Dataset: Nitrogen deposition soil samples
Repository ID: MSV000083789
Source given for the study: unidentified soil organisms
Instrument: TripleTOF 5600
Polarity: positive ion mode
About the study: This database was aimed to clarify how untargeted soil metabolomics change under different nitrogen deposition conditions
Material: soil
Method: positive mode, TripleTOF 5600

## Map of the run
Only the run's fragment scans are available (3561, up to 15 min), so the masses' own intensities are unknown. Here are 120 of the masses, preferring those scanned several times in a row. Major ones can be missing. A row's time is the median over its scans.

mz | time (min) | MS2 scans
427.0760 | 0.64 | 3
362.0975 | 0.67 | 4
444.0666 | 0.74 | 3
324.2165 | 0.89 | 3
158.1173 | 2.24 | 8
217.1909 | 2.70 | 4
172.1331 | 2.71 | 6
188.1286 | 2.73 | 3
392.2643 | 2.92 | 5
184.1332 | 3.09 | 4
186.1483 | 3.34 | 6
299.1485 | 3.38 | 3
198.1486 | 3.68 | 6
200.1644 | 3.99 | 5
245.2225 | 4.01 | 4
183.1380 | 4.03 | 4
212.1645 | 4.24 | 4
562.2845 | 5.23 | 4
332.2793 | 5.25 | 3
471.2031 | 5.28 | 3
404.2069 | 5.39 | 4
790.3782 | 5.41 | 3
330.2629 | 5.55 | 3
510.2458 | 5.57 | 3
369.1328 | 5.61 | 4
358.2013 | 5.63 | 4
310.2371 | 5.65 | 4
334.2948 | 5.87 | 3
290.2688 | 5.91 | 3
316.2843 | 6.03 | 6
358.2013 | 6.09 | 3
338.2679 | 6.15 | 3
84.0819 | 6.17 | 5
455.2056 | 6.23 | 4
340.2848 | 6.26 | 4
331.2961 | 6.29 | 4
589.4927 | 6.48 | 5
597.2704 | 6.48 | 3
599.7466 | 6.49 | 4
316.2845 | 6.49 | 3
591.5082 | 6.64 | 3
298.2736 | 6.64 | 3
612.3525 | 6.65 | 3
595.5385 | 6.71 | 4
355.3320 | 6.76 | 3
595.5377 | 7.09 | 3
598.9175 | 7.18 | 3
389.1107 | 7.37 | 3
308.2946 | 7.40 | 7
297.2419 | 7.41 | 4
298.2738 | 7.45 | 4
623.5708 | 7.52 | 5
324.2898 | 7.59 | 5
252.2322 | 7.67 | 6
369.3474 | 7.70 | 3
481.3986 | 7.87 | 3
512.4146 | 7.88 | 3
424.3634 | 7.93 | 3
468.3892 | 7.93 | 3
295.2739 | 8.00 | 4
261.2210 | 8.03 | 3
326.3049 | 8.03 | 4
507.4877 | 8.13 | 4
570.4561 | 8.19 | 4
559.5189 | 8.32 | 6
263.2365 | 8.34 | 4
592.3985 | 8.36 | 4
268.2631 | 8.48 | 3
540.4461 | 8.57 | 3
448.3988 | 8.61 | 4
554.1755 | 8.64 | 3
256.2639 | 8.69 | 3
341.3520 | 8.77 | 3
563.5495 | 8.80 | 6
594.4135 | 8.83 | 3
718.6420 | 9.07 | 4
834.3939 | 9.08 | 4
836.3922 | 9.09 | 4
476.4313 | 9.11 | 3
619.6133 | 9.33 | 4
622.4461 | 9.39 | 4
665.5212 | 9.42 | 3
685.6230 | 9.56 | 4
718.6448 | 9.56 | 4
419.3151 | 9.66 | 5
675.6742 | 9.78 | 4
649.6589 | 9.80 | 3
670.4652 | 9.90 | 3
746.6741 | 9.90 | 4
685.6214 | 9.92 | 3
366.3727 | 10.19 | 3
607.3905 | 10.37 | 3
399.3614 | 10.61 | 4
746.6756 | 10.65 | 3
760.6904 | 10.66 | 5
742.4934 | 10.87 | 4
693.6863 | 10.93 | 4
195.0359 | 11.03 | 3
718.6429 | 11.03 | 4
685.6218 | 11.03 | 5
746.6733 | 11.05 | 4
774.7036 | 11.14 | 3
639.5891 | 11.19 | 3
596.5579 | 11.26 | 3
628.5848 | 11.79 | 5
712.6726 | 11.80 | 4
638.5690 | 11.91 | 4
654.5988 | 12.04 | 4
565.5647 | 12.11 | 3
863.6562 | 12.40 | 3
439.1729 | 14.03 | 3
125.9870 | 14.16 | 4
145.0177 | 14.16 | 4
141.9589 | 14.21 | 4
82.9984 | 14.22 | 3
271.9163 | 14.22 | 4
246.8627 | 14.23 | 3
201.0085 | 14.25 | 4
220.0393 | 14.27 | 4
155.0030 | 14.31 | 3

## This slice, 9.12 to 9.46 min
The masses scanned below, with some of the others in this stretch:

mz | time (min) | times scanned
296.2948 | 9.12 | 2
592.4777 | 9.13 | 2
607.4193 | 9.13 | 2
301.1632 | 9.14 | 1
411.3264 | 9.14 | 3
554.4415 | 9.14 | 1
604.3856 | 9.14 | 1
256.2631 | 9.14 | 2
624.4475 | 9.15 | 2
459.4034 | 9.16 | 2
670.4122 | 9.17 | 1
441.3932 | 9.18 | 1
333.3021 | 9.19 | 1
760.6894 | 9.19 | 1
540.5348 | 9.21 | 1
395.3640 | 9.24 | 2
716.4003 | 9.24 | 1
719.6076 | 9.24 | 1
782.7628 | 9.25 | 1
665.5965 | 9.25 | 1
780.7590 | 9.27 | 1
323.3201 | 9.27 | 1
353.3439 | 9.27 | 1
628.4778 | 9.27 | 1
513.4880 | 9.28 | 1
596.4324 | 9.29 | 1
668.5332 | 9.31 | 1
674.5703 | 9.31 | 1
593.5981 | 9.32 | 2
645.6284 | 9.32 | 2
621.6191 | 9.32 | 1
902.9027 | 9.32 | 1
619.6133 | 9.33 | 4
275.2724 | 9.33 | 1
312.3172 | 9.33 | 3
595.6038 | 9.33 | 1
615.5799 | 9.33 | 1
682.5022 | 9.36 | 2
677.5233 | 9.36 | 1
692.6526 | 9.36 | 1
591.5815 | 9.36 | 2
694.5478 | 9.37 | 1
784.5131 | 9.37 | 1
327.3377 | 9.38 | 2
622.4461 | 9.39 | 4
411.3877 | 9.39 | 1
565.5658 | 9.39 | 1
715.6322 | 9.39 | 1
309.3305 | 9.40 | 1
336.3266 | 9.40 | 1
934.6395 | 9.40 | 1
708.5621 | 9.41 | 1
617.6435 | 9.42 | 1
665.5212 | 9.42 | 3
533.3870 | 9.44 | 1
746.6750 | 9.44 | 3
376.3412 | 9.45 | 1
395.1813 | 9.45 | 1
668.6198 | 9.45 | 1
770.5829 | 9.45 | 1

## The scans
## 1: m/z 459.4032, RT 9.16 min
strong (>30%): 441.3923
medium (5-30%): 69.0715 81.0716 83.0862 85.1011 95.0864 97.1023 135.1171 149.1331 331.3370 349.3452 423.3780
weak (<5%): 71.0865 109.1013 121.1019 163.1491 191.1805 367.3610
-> Likely the lipid MG 24:0;O (C27H54O5, [M+H]+). (p = 0.70).
Fragment ions:
  69.0715 C5H9+
  71.0865 C5H11+
  81.0716 C6H9+
  83.0862 C6H11+
  85.1011 C6H13+
  95.0864 C7H11+
  97.1023 C7H13+
  109.1013 C8H13+
  121.1019 C9H13+
  135.1171 C10H15+
  149.1331 C11H17+
  163.1491 C12H19+
  191.1805 C14H23+
  331.3370 C24H43+
  349.3452 C24H45O+
  367.3610 C24H47O2+
  441.3923 C27H53O4+

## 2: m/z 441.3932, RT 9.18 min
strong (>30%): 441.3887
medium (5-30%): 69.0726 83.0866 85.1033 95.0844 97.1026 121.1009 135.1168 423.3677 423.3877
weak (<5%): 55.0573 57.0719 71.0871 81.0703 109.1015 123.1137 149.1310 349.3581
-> Comes out with scan 1, and together they fit one molecule, C27H54O5, as [M+H]+ there and [M+H-H2O]+ here. The ion is then C27H53O4+.
Fragment ions:
  71.0871 C5H11+
  81.0703 C6H9+
  83.0866 C6H11+
  95.0844 C7H11+
  97.1026 C7H13+
  109.1015 C8H13+
  121.1009 C9H13+
  135.1168 C10H15+
  149.1310 C11H17+
  423.3877 C27H51O3+
  441.3887 C27H53O4+ (precursor)

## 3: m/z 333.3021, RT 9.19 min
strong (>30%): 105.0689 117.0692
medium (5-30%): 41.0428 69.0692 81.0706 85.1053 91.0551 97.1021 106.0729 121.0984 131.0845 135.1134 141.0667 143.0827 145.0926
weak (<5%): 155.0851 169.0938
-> By mass alone: 97.1021 C7H13+, 81.0706 C6H9+, 69.0692 C5H9+. Formula candidates: C19H41O4+ 0.17. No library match.

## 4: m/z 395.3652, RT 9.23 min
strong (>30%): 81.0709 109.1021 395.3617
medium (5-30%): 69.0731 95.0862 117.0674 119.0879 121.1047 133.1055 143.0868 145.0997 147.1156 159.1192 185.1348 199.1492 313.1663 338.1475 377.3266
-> Ion formula C29H47+; adduct and structure open. This scan alone may not settle the call.

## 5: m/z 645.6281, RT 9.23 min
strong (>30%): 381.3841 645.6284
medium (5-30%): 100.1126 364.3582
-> [M+H]+ of C42H80N2O2; probably N-[6-[[(Z)-octadec-9-enoyl]amino]hexyl]octadec-9-enamide, CCCCCCCCC=CCCCCCCCC(=O)NCCCCCCNC(=O)CCCCCCCC=CCCCCCCCC or a near isomer. (p = 0.74).
Fragment ions:
  100.1126 C6H14N+
  364.3582 C24H46NO+
  381.3841 C24H49N2O+
  645.6284 C42H81N2O2+ (precursor)

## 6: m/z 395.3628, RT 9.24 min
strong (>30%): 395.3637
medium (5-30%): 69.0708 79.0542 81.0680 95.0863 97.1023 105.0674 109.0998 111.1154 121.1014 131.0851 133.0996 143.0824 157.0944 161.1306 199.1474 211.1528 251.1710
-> Tentative composition C29H47+. This scan alone may not settle the call.

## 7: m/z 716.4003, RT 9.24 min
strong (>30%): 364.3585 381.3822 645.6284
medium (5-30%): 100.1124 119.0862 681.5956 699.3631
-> By mass alone: 119.0862 C9H11+, 100.1124 C6H14N+. No confident formula. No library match.

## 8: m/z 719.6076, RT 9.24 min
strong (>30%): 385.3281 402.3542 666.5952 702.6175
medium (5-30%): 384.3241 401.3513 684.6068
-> Tentative composition C42H84KN2O4+. Another ion of the same compound would help confirm this.

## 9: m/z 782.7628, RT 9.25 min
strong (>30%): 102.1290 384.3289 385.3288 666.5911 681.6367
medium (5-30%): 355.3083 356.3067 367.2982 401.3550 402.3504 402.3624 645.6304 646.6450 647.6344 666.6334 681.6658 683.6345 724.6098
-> By mass alone: 102.1290 C6H16N+. No confident formula. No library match.

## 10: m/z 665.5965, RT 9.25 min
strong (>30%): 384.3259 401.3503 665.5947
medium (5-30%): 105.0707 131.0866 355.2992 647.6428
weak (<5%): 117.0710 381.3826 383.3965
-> Tentative composition C44H77N2O2+. (p = 0.54).
Chance of each structure for C44H76N2O2 [M+H]+:
  CCCCCCCCC=CCCCCCCCC(=O)NCc1cccc(CNC(=O)CCCCCCCC=CCCCCCCCC)c1 34%
  CCCCCCCCC=CCCCCCCCC(=O)NCc1ccc(CNC(=O)CCCCCCCC=CCCCCCCCC)cc1 4%
  none of these 62%
Fragment ions:
  105.0707 C8H9+
  117.0710 C9H9+
  131.0866 C10H11+
  355.2992 C25H39O+
  381.3826 C24H49N2O+
  383.3965 C24H51N2O+
  384.3259 C26H42NO+
  401.3503 C26H45N2O+
  665.5947 C44H77N2O2+ (precursor)

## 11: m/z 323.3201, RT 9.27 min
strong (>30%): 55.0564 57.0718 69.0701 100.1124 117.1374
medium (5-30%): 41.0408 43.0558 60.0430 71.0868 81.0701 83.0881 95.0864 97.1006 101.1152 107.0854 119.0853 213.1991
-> By mass alone: 117.1374 C6H17N2+, 100.1124 C6H14N+, 97.1006 C7H13+, 95.0864 C7H11+, 81.0701 C6H9+, 71.0868 C5H11+, 69.0701 C5H9+, 60.0430 C2H6NO+, 43.0558 C3H7+. No confident formula. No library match.

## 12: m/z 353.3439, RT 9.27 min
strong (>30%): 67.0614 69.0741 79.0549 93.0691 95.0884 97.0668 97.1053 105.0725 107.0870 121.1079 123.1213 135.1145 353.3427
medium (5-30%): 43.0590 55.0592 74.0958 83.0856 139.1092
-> By mass alone: 107.0870 C8H11+, 83.0856 C6H11+, 79.0549 C6H7+, 74.0958 C4H12N+. No confident formula. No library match.

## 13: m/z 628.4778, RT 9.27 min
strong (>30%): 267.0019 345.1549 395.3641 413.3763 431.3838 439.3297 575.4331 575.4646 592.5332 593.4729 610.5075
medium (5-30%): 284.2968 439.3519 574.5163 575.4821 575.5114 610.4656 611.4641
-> Tentative composition C35H66NO8+.

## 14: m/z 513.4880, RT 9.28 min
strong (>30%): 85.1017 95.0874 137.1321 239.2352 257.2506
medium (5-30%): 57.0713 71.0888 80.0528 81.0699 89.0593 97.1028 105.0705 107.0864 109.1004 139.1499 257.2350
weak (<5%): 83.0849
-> Ion formula C32H65O4+; adduct and structure open. (p = 1.00).
Fragment ions:
  57.0713 C4H9+
  81.0699 C6H9+
  83.0849 C6H11+
  85.1017 C6H13+
  97.1028 C7H13+
  105.0705 C8H9+
  107.0864 C8H11+
  109.1004 C8H13+
  137.1321 C10H17+
  239.2352 C16H31O+

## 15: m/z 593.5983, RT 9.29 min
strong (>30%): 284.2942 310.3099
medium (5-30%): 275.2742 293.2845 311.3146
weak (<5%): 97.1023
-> Tentative composition C38H77N2O2+. (p = 0.86).
Fragment ions:
  97.1023 C7H13+
  275.2742 C20H35+
  284.2942 C18H38NO+
  293.2845 C20H37O+
  310.3099 C20H40NO+

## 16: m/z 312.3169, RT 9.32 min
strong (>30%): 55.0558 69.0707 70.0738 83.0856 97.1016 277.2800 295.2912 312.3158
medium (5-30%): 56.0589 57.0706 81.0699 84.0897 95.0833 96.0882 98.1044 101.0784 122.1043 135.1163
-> Precursor loses NH3 to 295.2912, H2O + NH3 to 277.2800. By mass alone: 97.1016 C7H13+, 83.0856 C6H11+, 69.0707 C5H9+, 57.0706 C4H9+, 55.0558 C4H7+. No confident formula. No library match.

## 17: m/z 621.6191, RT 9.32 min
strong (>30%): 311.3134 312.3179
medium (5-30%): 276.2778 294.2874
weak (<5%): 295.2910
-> Tentative composition C40H79N2O2+. The selected precursor is its M+2 isotope peak.

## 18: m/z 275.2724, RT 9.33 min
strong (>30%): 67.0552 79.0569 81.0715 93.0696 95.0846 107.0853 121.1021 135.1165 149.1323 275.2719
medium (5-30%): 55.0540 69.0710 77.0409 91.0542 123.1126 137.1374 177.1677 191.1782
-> Ion formula C20H35+; adduct and structure open. (p = 1.00).
Chance of each structure for C20H36O [M+H-H2O]+:
  icosa-9,11,14-trien-8-ol, CCCCCC=CCC=CC=CC(O)CCCCCCC 6%
  6R,7S-Epoxy-3Z,9Z-eicosadiene, CCC=CCC1OC1CC=CCCCCCCCCCC 4%
  none of these 90%
Fragment ions:
  55.0540 C4H7+
  67.0552 C5H7+
  69.0710 C5H9+
  81.0715 C6H9+
  91.0542 C7H7+
  93.0696 C7H9+
  95.0846 C7H11+
  107.0853 C8H11+
  121.1021 C9H13+
  135.1165 C10H15+
  149.1323 C11H17+
  191.1782 C14H23+
  275.2719 C20H35+ (precursor)

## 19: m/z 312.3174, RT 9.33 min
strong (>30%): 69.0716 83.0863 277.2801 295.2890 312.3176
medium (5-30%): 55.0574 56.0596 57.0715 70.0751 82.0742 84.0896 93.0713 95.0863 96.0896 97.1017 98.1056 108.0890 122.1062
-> Precursor loses NH3 to 295.2890, H2O + NH3 to 277.2801. By mass alone: 97.1017 C7H13+, 95.0863 C7H11+, 93.0713 C7H9+, 83.0863 C6H11+, 69.0716 C5H9+, 57.0715 C4H9+. No confident formula. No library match.

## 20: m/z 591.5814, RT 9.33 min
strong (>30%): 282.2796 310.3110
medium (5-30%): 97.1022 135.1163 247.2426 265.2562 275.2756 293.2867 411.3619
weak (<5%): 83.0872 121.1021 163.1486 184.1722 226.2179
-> Tentative composition C38H75N2O2+. (p = 0.68).
Fragment ions:
  83.0872 C6H11+
  97.1022 C7H13+
  121.1021 C9H13+
  135.1163 C10H15+
  163.1486 C12H19+
  226.2179 C14H28NO+
  247.2426 C18H31+
  275.2756 C20H35+
  282.2796 C18H36NO+
  293.2867 C20H37O+
  310.3110 C20H40NO+

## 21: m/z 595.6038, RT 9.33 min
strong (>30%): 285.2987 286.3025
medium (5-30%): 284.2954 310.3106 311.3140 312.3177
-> Tentative composition C38H77N2O2+. The selected precursor is its M+2 isotope peak.

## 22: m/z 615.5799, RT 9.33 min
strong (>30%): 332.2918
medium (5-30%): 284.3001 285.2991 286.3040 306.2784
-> Likely formula C38H76N2O2 ([M+Na]+, ion C38H76N2NaO2+). Another ion of the same compound would help confirm this. (p = 0.80)

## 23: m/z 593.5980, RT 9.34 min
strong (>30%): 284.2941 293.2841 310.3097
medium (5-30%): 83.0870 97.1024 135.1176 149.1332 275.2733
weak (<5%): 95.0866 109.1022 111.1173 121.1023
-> Appears at about the same time as scan 22, and together they fit one molecule, C38H76N2O2, as [M+Na]+ there and [M+H]+ here. The ion is then C38H77N2O2+.
Fragment ions:
  83.0870 C6H11+
  95.0866 C7H11+
  97.1024 C7H13+
  109.1022 C8H13+
  111.1173 C8H15+
  121.1023 C9H13+
  135.1176 C10H15+
  149.1332 C11H17+
  275.2733 C20H35+
  284.2941 C18H38NO+
  293.2841 C20H37O+
  310.3097 C20H40NO+

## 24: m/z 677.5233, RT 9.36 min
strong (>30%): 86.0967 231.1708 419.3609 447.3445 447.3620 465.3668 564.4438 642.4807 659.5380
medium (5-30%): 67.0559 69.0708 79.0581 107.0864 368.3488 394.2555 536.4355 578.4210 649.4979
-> By mass alone: 107.0864 C8H11+, 86.0967 C5H12N+, 69.0708 C5H9+, 67.0559 C5H7+. Often a marker: 86.0967 (leucine or isoleucine immonium); isomers are possible. No confident formula. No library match.

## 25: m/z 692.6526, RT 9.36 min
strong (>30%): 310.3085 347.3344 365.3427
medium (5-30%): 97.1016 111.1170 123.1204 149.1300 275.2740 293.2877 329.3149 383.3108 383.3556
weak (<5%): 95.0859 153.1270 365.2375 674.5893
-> Tentative composition C44H86NO4+. Another ion of the same compound would help confirm this. (p = 0.54).
Fragment ions:
  95.0859 C7H11+
  97.1016 C7H13+
  111.1170 C8H15+
  153.1270 C10H17O+
  275.2740 C20H35+
  310.3085 C20H40NO+
  347.3344 C24H43O+
  365.3427 C24H45O2+
  383.3556 C24H47O3+

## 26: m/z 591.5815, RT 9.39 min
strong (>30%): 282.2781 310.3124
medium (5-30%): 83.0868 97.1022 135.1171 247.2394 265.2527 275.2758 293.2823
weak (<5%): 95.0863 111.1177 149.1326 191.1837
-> Tentative composition C38H75N2O2+. (p = 0.68).
Fragment ions:
  83.0868 C6H11+
  95.0863 C7H11+
  97.1022 C7H13+
  111.1177 C8H15+
  135.1171 C10H15+
  149.1326 C11H17+
  265.2527 C18H33O+
  275.2758 C20H35+
  282.2781 C18H36NO+
  293.2823 C20H37O+
  310.3124 C20H40NO+

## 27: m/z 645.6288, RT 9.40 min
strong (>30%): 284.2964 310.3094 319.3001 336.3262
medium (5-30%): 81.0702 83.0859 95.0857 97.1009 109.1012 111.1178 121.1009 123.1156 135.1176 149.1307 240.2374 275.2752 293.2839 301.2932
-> [M+H]+ of C42H80N2O2; a weak lead is N-[6-[[(Z)-octadec-9-enoyl]amino]hexyl]octadec-9-enamide, CCCCCCCCC=CCCCCCCCC(=O)NCCCCCCNC(=O)CCCCCCCC=CCCCCCCCC or something close to it. This scan alone may not settle the call. (p = 0.70).
Fragment ions:
  81.0702 C6H9+
  83.0859 C6H11+
  95.0857 C7H11+
  97.1009 C7H13+
  109.1012 C8H13+
  111.1178 C8H15+
  121.1009 C9H13+
  123.1156 C9H15+
  135.1176 C10H15+
  275.2752 C20H35+
  284.2964 C18H38NO+
  293.2839 C20H37O+
  310.3094 C20H40NO+
  319.3001 C22H39O+
  336.3262 C22H42NO+

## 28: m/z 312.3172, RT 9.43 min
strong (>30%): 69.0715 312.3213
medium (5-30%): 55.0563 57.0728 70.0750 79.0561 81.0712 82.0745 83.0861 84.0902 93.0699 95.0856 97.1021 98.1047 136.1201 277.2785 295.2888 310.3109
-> Precursor loses NH3 to 295.2888, H2O + NH3 to 277.2785. By mass alone: 97.1021 C7H13+, 83.0861 C6H11+, 81.0712 C6H9+, 69.0715 C5H9+. No confident formula. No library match.

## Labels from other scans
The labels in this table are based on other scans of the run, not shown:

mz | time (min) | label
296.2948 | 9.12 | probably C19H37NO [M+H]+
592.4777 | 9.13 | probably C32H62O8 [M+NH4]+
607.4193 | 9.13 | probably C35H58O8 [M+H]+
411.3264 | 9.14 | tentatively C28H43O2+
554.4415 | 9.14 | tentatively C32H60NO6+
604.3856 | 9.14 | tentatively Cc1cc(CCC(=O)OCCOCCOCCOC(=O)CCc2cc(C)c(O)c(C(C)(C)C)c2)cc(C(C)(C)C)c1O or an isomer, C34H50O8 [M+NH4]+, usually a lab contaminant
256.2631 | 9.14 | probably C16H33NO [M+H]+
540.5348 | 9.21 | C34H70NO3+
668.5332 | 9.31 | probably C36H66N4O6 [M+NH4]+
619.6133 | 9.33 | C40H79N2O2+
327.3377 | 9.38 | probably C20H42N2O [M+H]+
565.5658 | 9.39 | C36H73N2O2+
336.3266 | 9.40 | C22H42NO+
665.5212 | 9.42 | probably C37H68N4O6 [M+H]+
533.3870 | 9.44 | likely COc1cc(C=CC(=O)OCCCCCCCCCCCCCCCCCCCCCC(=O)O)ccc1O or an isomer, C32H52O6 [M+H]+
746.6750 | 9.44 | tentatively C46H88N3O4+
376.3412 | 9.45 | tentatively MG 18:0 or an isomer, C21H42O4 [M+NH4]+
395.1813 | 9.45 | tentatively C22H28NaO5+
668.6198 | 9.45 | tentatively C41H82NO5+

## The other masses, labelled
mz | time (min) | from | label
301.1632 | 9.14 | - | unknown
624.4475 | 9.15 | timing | probably [M+NH4]+ of the molecule that gives 607.4193 (C35H58O8)
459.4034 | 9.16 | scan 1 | likely MG 24:0;O, C27H54O5 [M+H]+
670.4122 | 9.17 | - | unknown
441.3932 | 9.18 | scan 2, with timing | probably [M+H-H2O]+ of the molecule that gives 459.4034 (likely MG 24:0;O)
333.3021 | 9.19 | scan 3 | unknown
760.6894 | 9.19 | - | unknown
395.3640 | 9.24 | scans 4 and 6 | probably C29H47+
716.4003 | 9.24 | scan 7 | unknown
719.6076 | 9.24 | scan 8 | tentatively C42H84KN2O4+
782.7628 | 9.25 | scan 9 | unknown
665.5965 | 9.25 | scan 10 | tentatively C44H77N2O2+
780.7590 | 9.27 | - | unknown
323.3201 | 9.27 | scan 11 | unknown
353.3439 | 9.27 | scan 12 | unknown
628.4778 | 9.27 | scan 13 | tentatively C35H66NO8+
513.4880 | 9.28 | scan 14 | C32H65O4+
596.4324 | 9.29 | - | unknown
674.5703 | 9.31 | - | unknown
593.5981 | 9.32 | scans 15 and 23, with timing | probably [M+H]+ of the molecule that gives 615.5799 (C38H76N2O2)
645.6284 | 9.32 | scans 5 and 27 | likely N-[6-[[(Z)-octadec-9-enoyl]amino]hexyl]octadec-9-enamide or an isomer, C42H80N2O2 [M+H]+, usually a lab contaminant
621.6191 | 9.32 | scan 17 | perhaps an isotope peak of C40H79N2O2+
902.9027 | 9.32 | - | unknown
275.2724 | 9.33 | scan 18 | C20H35+
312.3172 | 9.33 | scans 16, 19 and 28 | unknown
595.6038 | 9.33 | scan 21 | perhaps an isotope peak of C38H77N2O2+
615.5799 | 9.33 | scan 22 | probably C38H76N2O2 [M+Na]+
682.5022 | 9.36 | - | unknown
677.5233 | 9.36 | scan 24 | unknown
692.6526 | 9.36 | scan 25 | tentatively C44H86NO4+
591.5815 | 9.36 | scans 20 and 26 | tentatively C38H75N2O2+
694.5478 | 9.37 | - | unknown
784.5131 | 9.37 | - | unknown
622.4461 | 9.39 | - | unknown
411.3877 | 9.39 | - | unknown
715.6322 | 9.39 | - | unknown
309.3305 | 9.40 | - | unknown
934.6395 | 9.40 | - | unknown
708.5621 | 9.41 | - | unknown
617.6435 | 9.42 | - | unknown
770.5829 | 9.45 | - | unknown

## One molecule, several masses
- At 9.13 min, 2 masses probably come from one molecule, C35H58O8: 607.4193 [M+H]+ and 624.4475 [M+NH4]+.
- At 9.16 min, 2 masses probably come from one molecule, likely MG 24:0;O (C27H54O5): 459.4034 [M+H]+ and 441.3932 [M+H-H2O]+.
- At 9.33 min, 2 masses probably come from one molecule, C38H76N2O2: 615.5799 [M+Na]+ and 593.5981 [M+H]+.